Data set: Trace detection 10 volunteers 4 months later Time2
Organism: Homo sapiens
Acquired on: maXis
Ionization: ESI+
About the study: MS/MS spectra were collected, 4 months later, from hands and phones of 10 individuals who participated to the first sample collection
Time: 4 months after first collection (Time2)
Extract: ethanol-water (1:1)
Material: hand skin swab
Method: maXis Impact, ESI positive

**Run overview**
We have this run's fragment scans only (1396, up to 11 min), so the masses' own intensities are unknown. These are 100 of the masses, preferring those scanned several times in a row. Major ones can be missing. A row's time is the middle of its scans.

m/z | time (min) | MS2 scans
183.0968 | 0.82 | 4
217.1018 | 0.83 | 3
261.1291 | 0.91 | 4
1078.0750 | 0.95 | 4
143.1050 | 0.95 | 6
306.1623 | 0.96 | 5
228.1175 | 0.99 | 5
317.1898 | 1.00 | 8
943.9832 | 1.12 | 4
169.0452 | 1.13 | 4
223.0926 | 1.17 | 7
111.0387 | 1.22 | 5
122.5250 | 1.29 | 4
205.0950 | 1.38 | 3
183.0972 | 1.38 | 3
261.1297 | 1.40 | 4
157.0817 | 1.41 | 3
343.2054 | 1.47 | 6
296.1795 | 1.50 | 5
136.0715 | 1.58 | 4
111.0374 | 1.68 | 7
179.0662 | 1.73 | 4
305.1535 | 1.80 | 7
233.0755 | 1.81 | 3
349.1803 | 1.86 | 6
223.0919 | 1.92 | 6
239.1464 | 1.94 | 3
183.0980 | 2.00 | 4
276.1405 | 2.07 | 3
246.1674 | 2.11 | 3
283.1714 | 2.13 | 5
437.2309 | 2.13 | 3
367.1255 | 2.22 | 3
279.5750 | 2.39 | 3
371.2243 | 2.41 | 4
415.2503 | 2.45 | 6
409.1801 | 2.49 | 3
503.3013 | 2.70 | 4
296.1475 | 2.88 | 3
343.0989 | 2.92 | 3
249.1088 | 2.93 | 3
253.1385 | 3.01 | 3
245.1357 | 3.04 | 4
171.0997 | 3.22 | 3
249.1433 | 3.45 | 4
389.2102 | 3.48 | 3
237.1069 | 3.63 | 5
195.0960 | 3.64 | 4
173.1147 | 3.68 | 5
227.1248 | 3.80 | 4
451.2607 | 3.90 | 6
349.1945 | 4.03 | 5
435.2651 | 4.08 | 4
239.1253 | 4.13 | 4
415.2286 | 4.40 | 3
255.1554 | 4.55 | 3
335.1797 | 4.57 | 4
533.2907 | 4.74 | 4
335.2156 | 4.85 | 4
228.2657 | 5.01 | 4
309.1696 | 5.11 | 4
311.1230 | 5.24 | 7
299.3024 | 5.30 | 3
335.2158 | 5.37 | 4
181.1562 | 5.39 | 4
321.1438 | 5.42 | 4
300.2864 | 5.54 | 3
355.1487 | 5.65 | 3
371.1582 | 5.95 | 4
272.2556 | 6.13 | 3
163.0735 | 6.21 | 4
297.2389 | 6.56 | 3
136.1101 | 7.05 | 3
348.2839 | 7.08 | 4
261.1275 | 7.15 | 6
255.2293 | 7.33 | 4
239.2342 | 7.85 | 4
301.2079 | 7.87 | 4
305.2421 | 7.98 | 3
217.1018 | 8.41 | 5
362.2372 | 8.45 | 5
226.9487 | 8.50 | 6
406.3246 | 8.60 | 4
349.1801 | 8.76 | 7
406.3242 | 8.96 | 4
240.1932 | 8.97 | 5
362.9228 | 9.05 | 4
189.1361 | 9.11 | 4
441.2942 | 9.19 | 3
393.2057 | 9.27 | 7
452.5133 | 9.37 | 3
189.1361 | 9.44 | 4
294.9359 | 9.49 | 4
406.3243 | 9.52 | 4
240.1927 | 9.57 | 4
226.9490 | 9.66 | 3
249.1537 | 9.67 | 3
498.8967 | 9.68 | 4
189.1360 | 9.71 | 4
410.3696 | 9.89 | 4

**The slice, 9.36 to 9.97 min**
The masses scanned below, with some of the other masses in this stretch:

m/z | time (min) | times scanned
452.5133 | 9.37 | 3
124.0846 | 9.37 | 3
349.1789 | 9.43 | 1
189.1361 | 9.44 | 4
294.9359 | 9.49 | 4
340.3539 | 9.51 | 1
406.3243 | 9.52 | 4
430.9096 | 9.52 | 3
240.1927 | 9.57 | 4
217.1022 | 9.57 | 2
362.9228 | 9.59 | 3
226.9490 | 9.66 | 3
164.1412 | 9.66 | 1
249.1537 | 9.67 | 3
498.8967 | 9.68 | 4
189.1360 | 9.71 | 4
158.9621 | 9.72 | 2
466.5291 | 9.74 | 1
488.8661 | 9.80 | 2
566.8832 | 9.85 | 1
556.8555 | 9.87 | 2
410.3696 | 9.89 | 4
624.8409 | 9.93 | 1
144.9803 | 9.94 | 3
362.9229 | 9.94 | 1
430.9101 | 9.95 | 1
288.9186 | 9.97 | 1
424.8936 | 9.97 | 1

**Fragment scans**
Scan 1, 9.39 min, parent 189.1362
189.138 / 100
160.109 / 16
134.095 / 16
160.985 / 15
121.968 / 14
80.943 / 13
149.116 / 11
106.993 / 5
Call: Tentative composition C12H17N2+. A better scan would help confirm this.

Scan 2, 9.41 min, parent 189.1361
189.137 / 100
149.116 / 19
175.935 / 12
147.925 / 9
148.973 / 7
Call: Tentative composition C12H17N2+. A better scan would help confirm this.

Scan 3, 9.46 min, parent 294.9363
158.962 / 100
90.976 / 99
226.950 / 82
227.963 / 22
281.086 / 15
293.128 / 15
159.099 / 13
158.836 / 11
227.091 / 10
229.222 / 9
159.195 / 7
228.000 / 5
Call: Likely salt cluster ion.

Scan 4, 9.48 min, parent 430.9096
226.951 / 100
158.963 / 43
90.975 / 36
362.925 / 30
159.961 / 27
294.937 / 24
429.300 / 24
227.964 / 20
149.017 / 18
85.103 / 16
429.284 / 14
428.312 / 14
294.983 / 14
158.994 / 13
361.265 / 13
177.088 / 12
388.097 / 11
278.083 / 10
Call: Likely salt cluster ion. A better scan would help confirm this.

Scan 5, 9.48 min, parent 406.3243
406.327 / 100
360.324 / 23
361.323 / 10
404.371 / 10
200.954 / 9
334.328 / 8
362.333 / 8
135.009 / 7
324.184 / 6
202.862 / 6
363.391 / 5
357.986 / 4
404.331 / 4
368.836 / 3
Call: Tentative composition C23H45NNaO3+. This ion alone may not settle the call.

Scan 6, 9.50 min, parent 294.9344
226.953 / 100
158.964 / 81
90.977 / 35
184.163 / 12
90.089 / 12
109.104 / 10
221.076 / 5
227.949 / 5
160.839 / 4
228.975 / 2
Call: Likely inorganic or metal-containing ion.

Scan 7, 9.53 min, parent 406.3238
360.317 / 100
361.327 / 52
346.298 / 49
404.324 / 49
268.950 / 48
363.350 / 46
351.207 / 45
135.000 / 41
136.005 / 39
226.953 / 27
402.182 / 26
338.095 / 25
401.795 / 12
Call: Tentative composition C23H45NNaO3+. This ion alone may not settle the call.

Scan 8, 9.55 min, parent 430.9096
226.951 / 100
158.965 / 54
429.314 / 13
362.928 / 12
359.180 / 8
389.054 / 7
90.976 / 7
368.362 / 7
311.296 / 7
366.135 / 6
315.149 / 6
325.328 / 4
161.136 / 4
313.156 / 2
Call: Likely salt cluster ion.

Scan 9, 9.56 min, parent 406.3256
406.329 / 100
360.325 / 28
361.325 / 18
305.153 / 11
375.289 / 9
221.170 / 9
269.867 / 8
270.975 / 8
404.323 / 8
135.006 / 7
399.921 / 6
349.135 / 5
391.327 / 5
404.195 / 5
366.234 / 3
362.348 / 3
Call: Tentative composition C23H45NNaO3+. This ion alone may not settle the call.

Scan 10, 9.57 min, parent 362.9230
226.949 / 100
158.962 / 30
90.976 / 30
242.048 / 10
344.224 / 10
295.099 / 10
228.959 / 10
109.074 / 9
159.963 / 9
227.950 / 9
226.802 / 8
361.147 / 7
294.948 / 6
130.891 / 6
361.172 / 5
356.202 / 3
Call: Likely salt cluster ion.

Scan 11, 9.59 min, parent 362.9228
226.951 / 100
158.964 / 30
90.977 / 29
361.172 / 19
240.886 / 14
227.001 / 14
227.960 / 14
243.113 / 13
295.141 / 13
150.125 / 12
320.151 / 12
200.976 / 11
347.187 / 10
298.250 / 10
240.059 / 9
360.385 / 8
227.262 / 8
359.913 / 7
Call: Likely salt cluster ion. A better scan would help confirm this.

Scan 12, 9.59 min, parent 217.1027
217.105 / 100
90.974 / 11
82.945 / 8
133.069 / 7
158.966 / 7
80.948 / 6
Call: Likely inorganic or metal-containing ion. A better scan would help confirm this.

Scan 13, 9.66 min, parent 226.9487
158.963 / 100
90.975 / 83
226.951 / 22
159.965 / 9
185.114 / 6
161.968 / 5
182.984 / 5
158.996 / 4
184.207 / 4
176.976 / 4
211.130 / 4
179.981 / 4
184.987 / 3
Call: Likely salt cluster ion. A better scan would help confirm this.

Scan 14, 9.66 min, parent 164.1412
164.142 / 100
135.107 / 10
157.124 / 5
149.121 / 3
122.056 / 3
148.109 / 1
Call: Tentative composition C11H18N+. A better scan would help confirm this.

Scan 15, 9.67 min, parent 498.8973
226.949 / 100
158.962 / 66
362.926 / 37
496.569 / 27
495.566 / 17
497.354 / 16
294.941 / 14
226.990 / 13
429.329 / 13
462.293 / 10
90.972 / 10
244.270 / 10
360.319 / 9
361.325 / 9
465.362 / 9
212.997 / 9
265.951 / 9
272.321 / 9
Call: Likely salt cluster ion. A better scan would help confirm this.

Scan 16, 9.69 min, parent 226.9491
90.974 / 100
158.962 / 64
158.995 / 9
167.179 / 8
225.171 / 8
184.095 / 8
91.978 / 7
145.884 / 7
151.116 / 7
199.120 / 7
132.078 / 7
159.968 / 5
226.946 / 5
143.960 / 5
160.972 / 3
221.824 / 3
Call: Likely salt cluster ion. A better scan would help confirm this.

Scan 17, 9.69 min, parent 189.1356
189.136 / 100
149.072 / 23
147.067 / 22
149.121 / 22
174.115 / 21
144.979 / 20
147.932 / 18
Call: Tentative composition C12H17N2+. A better scan would help confirm this.

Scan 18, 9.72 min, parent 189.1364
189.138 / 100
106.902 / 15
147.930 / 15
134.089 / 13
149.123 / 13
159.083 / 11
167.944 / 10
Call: Tentative composition C12H17N2+. A better scan would help confirm this.

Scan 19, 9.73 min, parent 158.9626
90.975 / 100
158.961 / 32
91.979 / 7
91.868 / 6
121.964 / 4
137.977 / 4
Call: Likely salt cluster ion. A better scan would help confirm this.

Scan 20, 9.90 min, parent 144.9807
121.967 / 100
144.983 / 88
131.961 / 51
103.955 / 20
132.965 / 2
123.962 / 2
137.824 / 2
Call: Likely inorganic or metal-containing ion.

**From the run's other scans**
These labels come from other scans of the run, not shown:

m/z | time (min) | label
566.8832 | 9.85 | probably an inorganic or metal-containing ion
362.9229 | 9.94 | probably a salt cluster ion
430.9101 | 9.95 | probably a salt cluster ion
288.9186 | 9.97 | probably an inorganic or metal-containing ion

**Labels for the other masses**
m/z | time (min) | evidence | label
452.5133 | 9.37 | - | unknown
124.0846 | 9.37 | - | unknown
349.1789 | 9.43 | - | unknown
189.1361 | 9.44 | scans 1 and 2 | tentatively C12H17N2+
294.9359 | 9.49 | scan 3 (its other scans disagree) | probably a salt cluster ion
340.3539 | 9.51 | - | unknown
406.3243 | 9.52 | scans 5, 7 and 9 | tentatively C23H45NNaO3+
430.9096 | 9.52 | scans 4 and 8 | probably a salt cluster ion
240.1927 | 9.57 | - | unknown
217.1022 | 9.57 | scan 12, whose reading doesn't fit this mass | unknown
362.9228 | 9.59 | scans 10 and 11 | probably a salt cluster ion
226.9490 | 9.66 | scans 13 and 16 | probably a salt cluster ion
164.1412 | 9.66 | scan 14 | tentatively C11H18N+
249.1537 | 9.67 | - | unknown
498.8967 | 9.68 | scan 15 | probably a salt cluster ion
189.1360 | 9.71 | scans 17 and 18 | tentatively C12H17N2+
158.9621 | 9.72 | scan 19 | probably a salt cluster ion
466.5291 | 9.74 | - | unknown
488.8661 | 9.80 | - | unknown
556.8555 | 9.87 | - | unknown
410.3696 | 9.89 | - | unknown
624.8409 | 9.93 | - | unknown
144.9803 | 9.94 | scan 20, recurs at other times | probably an inorganic or metal-containing ion (perhaps background, or a peak's tail)
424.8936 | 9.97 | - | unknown